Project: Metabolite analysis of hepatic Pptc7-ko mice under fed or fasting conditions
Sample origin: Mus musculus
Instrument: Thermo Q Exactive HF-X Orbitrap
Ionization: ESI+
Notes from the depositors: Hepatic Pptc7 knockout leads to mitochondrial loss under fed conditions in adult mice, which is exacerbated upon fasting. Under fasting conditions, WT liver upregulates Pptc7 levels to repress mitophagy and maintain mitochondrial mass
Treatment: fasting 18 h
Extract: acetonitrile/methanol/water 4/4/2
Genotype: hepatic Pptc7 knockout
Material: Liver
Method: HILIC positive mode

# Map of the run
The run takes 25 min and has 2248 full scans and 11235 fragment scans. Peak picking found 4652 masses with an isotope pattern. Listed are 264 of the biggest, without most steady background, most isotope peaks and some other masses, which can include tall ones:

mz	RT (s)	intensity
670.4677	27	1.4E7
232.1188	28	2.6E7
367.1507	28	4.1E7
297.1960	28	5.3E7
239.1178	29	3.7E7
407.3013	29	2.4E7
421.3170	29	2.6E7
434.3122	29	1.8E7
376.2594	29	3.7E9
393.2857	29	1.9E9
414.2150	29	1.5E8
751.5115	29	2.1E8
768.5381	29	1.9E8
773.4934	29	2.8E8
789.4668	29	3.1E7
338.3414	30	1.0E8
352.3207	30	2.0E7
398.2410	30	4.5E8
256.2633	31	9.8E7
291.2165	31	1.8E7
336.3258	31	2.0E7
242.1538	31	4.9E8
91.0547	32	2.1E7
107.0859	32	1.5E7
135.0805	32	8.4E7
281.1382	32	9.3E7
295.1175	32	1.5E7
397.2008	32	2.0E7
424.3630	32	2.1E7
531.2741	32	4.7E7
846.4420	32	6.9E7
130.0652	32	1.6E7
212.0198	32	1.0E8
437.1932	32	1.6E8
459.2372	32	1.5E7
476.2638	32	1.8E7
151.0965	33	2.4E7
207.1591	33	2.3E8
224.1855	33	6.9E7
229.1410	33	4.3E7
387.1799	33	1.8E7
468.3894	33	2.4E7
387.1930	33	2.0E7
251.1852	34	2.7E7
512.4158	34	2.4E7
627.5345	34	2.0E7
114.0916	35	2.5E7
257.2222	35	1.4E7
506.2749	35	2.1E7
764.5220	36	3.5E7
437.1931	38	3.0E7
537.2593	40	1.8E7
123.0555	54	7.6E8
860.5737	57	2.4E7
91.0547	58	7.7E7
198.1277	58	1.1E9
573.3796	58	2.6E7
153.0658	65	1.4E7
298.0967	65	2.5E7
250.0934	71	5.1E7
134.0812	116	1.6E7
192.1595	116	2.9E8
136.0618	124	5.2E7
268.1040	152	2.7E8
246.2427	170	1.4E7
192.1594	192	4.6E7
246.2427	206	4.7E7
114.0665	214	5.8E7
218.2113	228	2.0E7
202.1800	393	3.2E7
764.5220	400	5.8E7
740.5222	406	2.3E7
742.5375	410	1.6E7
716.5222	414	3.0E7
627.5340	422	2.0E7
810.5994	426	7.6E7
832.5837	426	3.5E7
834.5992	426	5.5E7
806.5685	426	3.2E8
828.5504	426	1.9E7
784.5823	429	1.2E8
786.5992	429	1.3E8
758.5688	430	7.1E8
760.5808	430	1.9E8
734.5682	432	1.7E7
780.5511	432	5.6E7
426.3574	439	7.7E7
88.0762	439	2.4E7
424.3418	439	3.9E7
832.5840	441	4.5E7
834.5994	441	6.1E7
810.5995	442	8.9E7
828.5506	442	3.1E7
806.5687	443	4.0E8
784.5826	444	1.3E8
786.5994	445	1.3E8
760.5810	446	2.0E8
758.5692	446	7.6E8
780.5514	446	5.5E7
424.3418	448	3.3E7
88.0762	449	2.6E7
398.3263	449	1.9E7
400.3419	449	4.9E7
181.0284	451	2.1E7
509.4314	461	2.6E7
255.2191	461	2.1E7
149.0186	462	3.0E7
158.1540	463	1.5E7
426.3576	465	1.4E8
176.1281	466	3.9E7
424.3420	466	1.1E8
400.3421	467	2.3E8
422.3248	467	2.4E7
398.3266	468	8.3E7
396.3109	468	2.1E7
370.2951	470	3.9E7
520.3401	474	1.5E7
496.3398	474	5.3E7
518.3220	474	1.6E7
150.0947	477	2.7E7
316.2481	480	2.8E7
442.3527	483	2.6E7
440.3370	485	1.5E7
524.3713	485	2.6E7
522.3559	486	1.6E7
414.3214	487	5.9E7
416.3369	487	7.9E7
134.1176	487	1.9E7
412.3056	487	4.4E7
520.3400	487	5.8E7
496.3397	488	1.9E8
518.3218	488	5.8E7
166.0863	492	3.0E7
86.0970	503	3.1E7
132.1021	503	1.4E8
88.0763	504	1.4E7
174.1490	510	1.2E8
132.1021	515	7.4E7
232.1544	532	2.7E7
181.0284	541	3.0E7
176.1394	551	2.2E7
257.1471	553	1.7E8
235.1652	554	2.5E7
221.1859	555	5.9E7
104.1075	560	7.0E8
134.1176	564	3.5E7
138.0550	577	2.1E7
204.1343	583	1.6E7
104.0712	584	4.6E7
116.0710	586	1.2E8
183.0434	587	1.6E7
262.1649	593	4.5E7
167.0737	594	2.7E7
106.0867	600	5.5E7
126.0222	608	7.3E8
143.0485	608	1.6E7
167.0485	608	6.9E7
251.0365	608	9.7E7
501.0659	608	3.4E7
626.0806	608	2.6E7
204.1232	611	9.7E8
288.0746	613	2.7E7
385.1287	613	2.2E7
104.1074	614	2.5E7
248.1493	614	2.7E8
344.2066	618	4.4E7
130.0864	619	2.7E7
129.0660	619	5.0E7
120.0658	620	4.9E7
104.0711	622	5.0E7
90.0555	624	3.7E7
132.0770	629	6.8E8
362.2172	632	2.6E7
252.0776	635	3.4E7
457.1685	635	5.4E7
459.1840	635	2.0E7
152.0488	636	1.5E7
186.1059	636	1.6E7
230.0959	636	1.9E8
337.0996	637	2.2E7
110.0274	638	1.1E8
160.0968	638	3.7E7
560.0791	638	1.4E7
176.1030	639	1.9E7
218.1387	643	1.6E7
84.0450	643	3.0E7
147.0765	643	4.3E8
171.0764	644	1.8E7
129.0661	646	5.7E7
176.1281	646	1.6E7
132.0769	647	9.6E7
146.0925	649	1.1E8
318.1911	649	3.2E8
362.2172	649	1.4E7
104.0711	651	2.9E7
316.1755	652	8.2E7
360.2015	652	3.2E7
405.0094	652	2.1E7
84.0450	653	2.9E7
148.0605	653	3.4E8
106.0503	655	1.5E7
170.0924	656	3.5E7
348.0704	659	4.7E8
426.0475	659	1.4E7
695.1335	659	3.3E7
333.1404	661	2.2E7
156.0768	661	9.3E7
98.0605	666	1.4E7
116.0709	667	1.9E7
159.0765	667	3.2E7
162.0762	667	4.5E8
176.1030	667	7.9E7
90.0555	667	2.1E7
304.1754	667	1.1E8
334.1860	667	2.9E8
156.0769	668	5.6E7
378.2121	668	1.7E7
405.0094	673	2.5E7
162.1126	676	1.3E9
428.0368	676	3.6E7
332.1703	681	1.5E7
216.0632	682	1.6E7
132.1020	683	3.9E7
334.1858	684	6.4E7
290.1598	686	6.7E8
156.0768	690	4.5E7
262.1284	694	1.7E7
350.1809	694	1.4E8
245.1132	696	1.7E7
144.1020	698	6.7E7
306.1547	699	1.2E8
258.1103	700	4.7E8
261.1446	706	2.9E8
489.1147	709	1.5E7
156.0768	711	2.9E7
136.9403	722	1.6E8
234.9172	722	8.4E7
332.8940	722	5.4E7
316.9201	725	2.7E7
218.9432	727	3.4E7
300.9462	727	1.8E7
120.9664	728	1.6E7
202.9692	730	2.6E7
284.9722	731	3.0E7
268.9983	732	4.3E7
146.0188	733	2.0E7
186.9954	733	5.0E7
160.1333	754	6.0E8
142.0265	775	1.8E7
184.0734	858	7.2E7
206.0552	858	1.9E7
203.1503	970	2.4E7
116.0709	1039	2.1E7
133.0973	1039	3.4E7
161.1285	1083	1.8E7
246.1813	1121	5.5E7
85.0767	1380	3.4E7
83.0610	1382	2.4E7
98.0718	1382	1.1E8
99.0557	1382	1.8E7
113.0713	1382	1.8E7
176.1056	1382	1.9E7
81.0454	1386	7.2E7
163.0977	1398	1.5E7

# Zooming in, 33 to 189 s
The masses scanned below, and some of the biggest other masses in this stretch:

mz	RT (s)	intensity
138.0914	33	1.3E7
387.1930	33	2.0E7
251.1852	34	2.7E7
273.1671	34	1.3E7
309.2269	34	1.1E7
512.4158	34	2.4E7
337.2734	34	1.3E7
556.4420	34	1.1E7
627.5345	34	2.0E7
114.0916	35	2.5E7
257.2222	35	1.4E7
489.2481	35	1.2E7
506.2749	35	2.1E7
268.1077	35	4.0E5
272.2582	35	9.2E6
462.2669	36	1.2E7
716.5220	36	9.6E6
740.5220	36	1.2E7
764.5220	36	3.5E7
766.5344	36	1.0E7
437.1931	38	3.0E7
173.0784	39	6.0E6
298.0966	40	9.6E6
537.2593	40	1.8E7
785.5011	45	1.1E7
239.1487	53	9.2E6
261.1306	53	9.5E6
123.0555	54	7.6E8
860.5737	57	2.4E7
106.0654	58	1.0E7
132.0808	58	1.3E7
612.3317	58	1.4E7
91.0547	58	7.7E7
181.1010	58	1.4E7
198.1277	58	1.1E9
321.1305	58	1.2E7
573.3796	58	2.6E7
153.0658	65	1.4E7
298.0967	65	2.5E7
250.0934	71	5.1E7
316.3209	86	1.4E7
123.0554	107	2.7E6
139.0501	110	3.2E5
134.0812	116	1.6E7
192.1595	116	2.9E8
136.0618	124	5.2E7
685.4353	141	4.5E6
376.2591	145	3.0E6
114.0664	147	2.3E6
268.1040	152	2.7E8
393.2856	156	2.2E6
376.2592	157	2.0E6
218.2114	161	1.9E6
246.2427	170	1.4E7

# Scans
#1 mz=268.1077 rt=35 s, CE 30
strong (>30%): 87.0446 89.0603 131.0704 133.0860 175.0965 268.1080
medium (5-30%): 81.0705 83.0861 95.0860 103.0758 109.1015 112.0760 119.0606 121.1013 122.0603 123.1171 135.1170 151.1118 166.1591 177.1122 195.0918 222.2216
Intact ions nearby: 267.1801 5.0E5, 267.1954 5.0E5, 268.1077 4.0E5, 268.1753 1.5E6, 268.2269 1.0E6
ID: Fragments with one fitting formula: 133.0860 C6H13O3+, 131.0704 C6H11O3+, 122.0603 C7H8NO+, 121.1013 C9H13+, 119.0606 C7H7N2+, 112.0760 C6H10NO+, 109.1015 C8H13+, 103.0758 C5H11O2+, 95.0860 C7H11+, 89.0603 C4H9O2+, 87.0446 C4H7O2+, 83.0861 C6H11+, 81.0705 C6H9+. No confident formula. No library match. The spectrum may be mixed.

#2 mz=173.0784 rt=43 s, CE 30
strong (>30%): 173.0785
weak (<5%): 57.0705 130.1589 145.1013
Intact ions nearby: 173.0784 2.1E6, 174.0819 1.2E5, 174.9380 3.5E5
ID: Ion formula C6H14NaO4+; adduct and structure open. Another ion of the same compound would help confirm this.

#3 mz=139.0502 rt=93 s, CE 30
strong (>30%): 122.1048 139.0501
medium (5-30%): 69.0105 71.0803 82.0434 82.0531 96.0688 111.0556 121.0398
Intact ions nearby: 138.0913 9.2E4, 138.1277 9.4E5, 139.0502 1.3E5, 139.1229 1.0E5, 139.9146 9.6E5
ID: C6H7N2O2+; most likely C6H6N2O2 as [M+H]+. No structure assigned. The spectrum may be mixed.

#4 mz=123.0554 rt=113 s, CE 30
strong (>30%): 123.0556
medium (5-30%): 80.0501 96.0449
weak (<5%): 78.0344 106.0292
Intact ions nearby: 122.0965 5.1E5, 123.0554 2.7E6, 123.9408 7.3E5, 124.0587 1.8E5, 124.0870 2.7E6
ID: [M+H]+ of C6H6N2O; probably Nicotinamide, NC(=O)c1cccnc1 or a near isomer. Confidence 0.72. Class: Pyridines and derivatives.
Fragment ions: 123.0556 C6H7N2O+ (precursor); 106.0292 C6H4NO+ (loss of NH3); 96.0449 C5H6NO+ (loss of HCN); 80.0501 C5H6N+ (loss of HNCO); 78.0344 C5H4N+ (loss of CH3NO)
Candidates for C6H6N2O [M+H]+, with the chance of each: Nicotinamide, NC(=O)c1cccnc1 (45%); not listed (55%)

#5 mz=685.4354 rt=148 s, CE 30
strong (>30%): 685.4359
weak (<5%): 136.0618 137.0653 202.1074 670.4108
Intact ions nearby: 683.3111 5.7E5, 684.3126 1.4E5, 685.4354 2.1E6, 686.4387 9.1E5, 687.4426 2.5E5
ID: Ion formula C42H63NaO4P+; adduct and structure open. Another ion of the same compound would help confirm this.

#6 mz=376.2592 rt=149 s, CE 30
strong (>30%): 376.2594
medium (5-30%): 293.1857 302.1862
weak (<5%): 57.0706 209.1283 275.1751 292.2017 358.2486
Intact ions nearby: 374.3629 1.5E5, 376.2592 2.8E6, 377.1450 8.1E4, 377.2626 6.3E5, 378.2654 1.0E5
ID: [M+H]+ of C21H33N3O3, probably CC(C)(C)C(=O)Nc1cc(NC(=O)C(C)(C)C)cc(NC(=O)C(C)(C)C)c1. Confidence 0.76.
Fragment ions: 376.2594 C21H34N3O3+ (precursor); 302.1862 C17H24N3O2+ (loss of C4H10O); 209.1283 C11H17N2O2+ (loss of C10H17NO); 57.0706 C4H9+
Candidates for C21H33N3O3 [M+H]+, with the chance of each: CC(C)(C)C(=O)Nc1cc(NC(=O)C(C)(C)C)cc(NC(=O)C(C)(C)C)c1 (76%); not listed (24%)

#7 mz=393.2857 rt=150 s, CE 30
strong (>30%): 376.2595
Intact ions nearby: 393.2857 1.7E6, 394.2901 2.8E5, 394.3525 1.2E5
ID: Ion formula probably C21H37N4O3+. Confidence 0.63.
Fragment ions: 376.2595 C21H34N3O3+ (loss of NH3)
Candidates for C21H33N3O3 [M+NH4]+, with the chance of each: CC(C)(C)C(=O)Nc1cc(NC(=O)C(C)(C)C)cc(NC(=O)C(C)(C)C)c1 (45%); not listed (55%)

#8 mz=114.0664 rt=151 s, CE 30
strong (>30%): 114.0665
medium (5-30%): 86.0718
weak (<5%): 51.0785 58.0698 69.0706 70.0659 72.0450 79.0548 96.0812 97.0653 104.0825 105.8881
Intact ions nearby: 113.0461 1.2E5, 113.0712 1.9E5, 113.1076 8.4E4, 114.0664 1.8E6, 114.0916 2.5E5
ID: [M+H]+ of C4H7N3O; a weak lead is Creatinine, CN1CC(=O)NC1=N or something close to it. Confidence 0.53.
Fragment ions: 114.0665 C4H8N3O+ (precursor); 86.0718 C3H8N3+ (loss of CO); 72.0450 C3H6NO+ (loss of CH2N2)
Candidates, with the chance of each: Creatinine, CN1CC(=O)NC1=N as [M+H]+ (26%); Creatine, CN(CC(=O)O)C(=N)N as [M+H-H2O]+ (7%); not listed (67%)

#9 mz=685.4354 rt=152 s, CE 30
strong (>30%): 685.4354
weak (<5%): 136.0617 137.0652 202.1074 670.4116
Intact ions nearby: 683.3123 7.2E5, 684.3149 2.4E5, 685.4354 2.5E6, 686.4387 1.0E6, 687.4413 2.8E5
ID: Ion formula C42H63NaO4P+; adduct and structure open. Another ion of the same compound would help confirm this.

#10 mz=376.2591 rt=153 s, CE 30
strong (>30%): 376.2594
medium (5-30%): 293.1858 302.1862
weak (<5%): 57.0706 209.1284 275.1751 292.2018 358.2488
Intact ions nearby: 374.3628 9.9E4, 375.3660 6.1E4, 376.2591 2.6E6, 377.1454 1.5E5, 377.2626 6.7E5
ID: [M+H]+ of C21H33N3O3, probably CC(C)(C)C(=O)Nc1cc(NC(=O)C(C)(C)C)cc(NC(=O)C(C)(C)C)c1. Confidence 0.76. Class: Benzene and substituted derivatives.
Fragment ions: 376.2594 C21H34N3O3+ (precursor); 358.2488 C21H32N3O2+ (loss of H2O); 302.1862 C17H24N3O2+ (loss of C4H10O); 293.1858 C16H25N2O3+ (loss of C5H9N); 209.1284 C11H17N2O2+ (loss of C10H17NO); 57.0706 C4H9+
Candidates for C21H33N3O3 [M+H]+, with the chance of each: CC(C)(C)C(=O)Nc1cc(NC(=O)C(C)(C)C)cc(NC(=O)C(C)(C)C)c1 (76%); not listed (24%)

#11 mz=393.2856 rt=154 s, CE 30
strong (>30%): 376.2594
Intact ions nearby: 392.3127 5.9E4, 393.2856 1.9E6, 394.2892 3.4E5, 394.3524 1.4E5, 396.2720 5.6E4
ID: Ion formula probably C21H37N4O3+. Confidence 0.68.
Fragment ions: 376.2594 C21H34N3O3+ (loss of NH3)
Candidates for C21H33N3O3 [M+NH4]+, with the chance of each: CC(C)(C)C(=O)Nc1cc(NC(=O)C(C)(C)C)cc(NC(=O)C(C)(C)C)c1 (50%); not listed (50%)

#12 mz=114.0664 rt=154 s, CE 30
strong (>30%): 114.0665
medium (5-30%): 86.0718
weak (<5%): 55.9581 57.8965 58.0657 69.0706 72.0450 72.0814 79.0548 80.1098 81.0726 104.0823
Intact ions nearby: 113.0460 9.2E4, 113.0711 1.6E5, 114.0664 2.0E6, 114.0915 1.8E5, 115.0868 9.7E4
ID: [M+H]+ of C4H7N3O; a weak lead is Creatinine, CN1CC(=O)NC1=N or something close to it. Confidence 0.52. Class: Carboxylic acids and derivatives.
Fragment ions: 114.0665 C4H8N3O+ (precursor); 86.0718 C3H8N3+ (loss of CO); 72.0450 C3H6NO+ (loss of CH2N2); 58.0657 C3H8N+ (loss of CN2O)
Candidates, with the chance of each: Creatinine, CN1CC(=O)NC1=N as [M+H]+ (26%); Creatine, CN(CC(=O)O)C(=N)N as [M+H-H2O]+ (7%); not listed (67%)

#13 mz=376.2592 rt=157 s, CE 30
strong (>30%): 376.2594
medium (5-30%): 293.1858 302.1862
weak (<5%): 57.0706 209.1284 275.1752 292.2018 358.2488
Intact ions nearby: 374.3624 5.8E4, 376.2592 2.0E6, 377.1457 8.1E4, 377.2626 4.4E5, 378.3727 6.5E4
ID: [M+H]+ of C21H33N3O3, probably CC(C)(C)C(=O)Nc1cc(NC(=O)C(C)(C)C)cc(NC(=O)C(C)(C)C)c1. Confidence 0.76.
Fragment ions: 376.2594 C21H34N3O3+ (precursor); 358.2488 C21H32N3O2+ (loss of H2O); 302.1862 C17H24N3O2+ (loss of C4H10O); 293.1858 C16H25N2O3+ (loss of C5H9N); 292.2018 C16H26N3O2+ (loss of C5H8O); 275.1752 C16H23N2O2+ (loss of C5H11NO); 209.1284 C11H17N2O2+ (loss of C10H17NO); 57.0706 C4H9+
Candidates for C21H33N3O3 [M+H]+, with the chance of each: CC(C)(C)C(=O)Nc1cc(NC(=O)C(C)(C)C)cc(NC(=O)C(C)(C)C)c1 (76%); not listed (24%)

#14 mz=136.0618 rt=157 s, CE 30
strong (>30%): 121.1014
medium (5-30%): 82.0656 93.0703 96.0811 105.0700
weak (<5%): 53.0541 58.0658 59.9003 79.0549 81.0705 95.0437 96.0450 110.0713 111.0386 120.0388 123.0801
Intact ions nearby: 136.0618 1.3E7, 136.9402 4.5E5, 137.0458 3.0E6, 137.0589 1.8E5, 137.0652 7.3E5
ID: Ion formula C5H6N5+; adduct and structure open. May be an in-source fragment. Much of the strong signal is not assigned to this ion.

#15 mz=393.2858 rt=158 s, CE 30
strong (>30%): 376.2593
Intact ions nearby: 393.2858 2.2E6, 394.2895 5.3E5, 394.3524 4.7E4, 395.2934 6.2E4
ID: Ion formula probably C21H37N4O3+. Confidence 0.63.
Fragment ions: 376.2593 C21H34N3O3+ (loss of NH3)
Candidates for C21H33N3O3 [M+NH4]+, with the chance of each: CC(C)(C)C(=O)Nc1cc(NC(=O)C(C)(C)C)cc(NC(=O)C(C)(C)C)c1 (45%); not listed (55%)

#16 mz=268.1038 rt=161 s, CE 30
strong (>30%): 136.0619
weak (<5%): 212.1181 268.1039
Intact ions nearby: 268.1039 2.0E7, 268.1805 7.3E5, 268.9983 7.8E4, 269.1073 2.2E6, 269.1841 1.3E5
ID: Ion formula C10H14N5O4+; adduct and structure open. This scan alone may not settle the call. Confidence 0.95.
Fragment ions: 268.1039 C10H14N5O4+ (precursor); 136.0619 C5H6N5+ (loss of C5H8O4)
Candidates for C10H13N5O4 [M+H]+, with the chance of each: 2-(hydroxymethyl)-5-(2-imino-1H-purin-9-yl)oxolane-3,4-diol, N=c1nc2c(c[nH]1)ncn2C1OC(CO)C(O)C1O (10%); Adenosine, Nc1ncnc2c1ncn2C1OC(CO)C(O)C1O (8%); 2-(6-aminopurin-9-yl)-5-methoxyoxolane-3,4-diol, COC1OC(n2cnc3c(N)ncnc32)C(O)C1O (4%); 2-(hydroxymethyl)-5-(6-imino-7H-purin-1-yl)oxolane-3,4-diol, N=c1c2[nH]cnc2ncn1C1OC(CO)C(O)C1O (3%); 2-(hydroxymethyl)-5-(6-imino-7H-purin-3-yl)oxolane-3,4-diol, N=c1ncn(C2OC(CO)C(O)C2O)c2nc[nH]c12 (3%); not listed (72%)

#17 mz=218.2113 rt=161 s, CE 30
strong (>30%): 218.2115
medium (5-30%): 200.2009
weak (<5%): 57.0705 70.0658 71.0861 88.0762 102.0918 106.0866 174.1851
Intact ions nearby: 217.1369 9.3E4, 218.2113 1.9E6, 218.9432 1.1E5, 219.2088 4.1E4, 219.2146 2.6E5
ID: Tentatively 2-[2-hydroxyethyl(octyl)amino]ethanol, CCCCCCCCN(CCO)CCO (C12H27NO2, [M+H]+). Confidence 0.59. Class: Organonitrogen compounds.
Fragment ions: 218.2115 C12H28NO2+ (precursor); 200.2009 C12H26NO+ (loss of H2O); 174.1851 C10H24NO+ (loss of C2H4O); 106.0866 C4H12NO2+ (loss of C8H16); 102.0918 C5H12NO+ (loss of C7H16O); 88.0762 C4H10NO+ (loss of C8H18O); 71.0861 C5H11+ (loss of C7H17NO2); 70.0658 C4H8N+; 57.0705 C4H9+ (loss of C8H19NO2)
Candidates, with the chance of each: 2-[2-hydroxyethyl(octyl)amino]ethanol, CCCCCCCCN(CCO)CCO as [M+H]+ (59%); Dodecanoic acid, CCCCCCCCCCCC(=O)O as [M+NH4]+ (7%); not listed (34%)

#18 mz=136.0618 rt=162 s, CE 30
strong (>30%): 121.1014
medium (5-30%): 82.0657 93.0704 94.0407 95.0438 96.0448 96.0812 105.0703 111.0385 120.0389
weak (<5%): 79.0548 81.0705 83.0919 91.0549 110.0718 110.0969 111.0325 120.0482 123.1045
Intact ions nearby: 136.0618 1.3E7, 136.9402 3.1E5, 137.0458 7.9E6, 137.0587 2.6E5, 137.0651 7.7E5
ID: Ion formula C5H6N5+; adduct and structure open. This scan alone may not settle the call. Much of the strong signal is not assigned to this ion.

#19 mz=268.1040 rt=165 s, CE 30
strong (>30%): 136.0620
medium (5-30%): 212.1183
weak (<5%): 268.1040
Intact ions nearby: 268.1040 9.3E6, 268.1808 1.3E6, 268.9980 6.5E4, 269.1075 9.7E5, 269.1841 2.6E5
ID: Ion formula C10H14N5O4+; adduct and structure open. Confidence 0.96.
Fragment ions: 268.1040 C10H14N5O4+ (precursor); 136.0620 C5H6N5+ (loss of C5H8O4)
Candidates for C10H13N5O4 [M+H]+, with the chance of each: 2-(hydroxymethyl)-5-(2-imino-1H-purin-9-yl)oxolane-3,4-diol, N=c1nc2c(c[nH]1)ncn2C1OC(CO)C(O)C1O (12%); Adenosine, Nc1ncnc2c1ncn2C1OC(CO)C(O)C1O (10%); 2-(6-aminopurin-9-yl)-5-methoxyoxolane-3,4-diol, COC1OC(n2cnc3c(N)ncnc32)C(O)C1O (5%); 2-(hydroxymethyl)-5-(6-imino-7H-purin-1-yl)oxolane-3,4-diol, N=c1c2[nH]cnc2ncn1C1OC(CO)C(O)C1O (4%); 2-(hydroxymethyl)-5-(6-imino-7H-purin-3-yl)oxolane-3,4-diol, N=c1ncn(C2OC(CO)C(O)C2O)c2nc[nH]c12 (3%); not listed (66%)

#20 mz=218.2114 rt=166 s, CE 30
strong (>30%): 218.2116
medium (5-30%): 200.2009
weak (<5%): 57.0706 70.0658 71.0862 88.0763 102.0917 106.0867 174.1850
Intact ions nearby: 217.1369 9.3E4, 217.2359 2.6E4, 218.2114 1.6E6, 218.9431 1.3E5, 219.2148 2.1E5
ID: Tentatively 2-[2-hydroxyethyl(octyl)amino]ethanol, CCCCCCCCN(CCO)CCO (C12H27NO2, [M+H]+). Confidence 0.59. Class: Organonitrogen compounds.
Fragment ions: 218.2116 C12H28NO2+ (precursor); 200.2009 C12H26NO+ (loss of H2O); 174.1850 C10H24NO+ (loss of C2H4O); 106.0867 C4H12NO2+ (loss of C8H16); 102.0917 C5H12NO+ (loss of C7H16O); 88.0763 C4H10NO+ (loss of C8H18O); 71.0862 C5H11+ (loss of C7H17NO2); 70.0658 C4H8N+; 57.0706 C4H9+ (loss of C8H19NO2)
Candidates, with the chance of each: 2-[2-hydroxyethyl(octyl)amino]ethanol, CCCCCCCCN(CCO)CCO as [M+H]+ (59%); Dodecanoic acid, CCCCCCCCCCCC(=O)O as [M+NH4]+ (7%); not listed (34%)

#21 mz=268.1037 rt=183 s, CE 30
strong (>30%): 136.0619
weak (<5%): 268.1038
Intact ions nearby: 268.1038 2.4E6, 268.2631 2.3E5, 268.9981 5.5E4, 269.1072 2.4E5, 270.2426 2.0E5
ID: Ion formula C10H14N5O4+; adduct and structure open. Confidence 0.92.
Fragment ions: 268.1038 C10H14N5O4+ (precursor); 136.0619 C5H6N5+ (loss of C5H8O4)
Candidates for C10H13N5O4 [M+H]+, with the chance of each: Adenosine, Nc1ncnc2c1ncn2C1OC(CO)C(O)C1O (27%); 2-(hydroxymethyl)-5-(2-imino-1H-purin-9-yl)oxolane-3,4-diol, N=c1nc2c(c[nH]1)ncn2C1OC(CO)C(O)C1O (6%); not listed (67%)

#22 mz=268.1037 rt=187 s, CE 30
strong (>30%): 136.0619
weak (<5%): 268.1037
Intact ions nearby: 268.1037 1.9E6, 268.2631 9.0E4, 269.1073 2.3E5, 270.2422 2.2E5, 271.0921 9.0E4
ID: Ion formula C10H14N5O4+; adduct and structure open. Confidence 0.91.
Fragment ions: 268.1037 C10H14N5O4+ (precursor); 136.0619 C5H6N5+ (loss of C5H8O4)
Candidates for C10H13N5O4 [M+H]+, with the chance of each: 2-(hydroxymethyl)-5-(2-imino-1H-purin-9-yl)oxolane-3,4-diol, N=c1nc2c(c[nH]1)ncn2C1OC(CO)C(O)C1O (11%); Adenosine, Nc1ncnc2c1ncn2C1OC(CO)C(O)C1O (7%); 2-(6-aminopurin-9-yl)-5-methoxyoxolane-3,4-diol, COC1OC(n2cnc3c(N)ncnc32)C(O)C1O (5%); not listed (77%)

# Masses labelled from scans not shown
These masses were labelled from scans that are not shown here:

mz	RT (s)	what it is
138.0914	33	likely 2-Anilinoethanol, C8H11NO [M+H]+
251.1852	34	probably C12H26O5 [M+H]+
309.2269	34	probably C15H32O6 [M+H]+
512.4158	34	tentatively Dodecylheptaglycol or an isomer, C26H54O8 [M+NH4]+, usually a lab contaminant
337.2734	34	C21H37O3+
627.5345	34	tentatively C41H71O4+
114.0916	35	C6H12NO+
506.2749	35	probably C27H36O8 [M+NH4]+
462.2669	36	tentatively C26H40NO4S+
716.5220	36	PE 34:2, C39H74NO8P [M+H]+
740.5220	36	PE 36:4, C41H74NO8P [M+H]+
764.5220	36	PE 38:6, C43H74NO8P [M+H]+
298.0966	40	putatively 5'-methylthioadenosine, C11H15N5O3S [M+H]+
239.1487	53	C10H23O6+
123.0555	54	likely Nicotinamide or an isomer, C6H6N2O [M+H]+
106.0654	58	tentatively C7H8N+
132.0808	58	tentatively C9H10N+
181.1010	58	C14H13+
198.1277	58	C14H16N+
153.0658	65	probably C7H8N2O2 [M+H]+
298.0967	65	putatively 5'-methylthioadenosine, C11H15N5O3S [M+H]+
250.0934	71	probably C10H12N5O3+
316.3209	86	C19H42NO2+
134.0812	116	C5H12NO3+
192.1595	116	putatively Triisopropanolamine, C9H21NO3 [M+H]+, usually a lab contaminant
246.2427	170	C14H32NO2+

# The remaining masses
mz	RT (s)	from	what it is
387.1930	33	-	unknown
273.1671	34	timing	probably [M+Na]+ of the molecule that gives 251.1852 (C12H26O5)
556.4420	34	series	probably a PEG-type polymer or detergent, one of a series with steps of C2H4O
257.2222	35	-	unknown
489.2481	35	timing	probably [M+H]+ of the molecule that gives 506.2749 (C27H36O8)
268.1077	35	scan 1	unknown
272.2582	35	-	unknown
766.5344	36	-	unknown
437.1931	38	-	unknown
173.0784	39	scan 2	probably C6H14NaO4+
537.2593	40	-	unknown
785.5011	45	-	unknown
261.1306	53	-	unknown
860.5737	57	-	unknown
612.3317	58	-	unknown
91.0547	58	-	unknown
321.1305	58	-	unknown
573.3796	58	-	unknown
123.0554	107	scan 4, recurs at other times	likely Nicotinamide or an isomer, C6H6N2O [M+H]+ (perhaps background, or a peak's tail)
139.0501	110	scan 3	probably C6H6N2O2 [M+H]+ (the spectrum may be mixed)
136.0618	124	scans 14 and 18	probably C5H6N5+ (the spectrum may be mixed)
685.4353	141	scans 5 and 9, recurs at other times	probably C42H63NaO4P+ (perhaps background, or a peak's tail)
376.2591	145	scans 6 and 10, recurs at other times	likely CC(C)(C)C(=O)Nc1cc(NC(=O)C(C)(C)C)cc(NC(=O)C(C)(C)C)c1, C21H33N3O3 [M+H]+, usually a lab contaminant (perhaps background, or a peak's tail)
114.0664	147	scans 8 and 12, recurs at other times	tentatively Creatinine or an isomer, C4H7N3O [M+H]+ (perhaps background, or a peak's tail)
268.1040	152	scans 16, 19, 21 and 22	probably C10H14N5O4+
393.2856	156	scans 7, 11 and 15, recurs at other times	tentatively C21H37N4O3+ (perhaps background, or a peak's tail)
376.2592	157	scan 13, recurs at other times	likely CC(C)(C)C(=O)Nc1cc(NC(=O)C(C)(C)C)cc(NC(=O)C(C)(C)C)c1, C21H33N3O3 [M+H]+, usually a lab contaminant (perhaps background, or a peak's tail)
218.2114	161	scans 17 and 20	tentatively 2-[2-hydroxyethyl(octyl)amino]ethanol, C12H27NO2 [M+H]+, usually a lab contaminant

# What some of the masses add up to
- At 34 s, 2 masses probably come from one molecule, C12H26O5: 251.1852 [M+H]+ and 273.1671 [M+Na]+.
- At 35 s, 2 masses probably come from one molecule, C27H36O8: 506.2749 [M+NH4]+ and 489.2481 [M+H]+.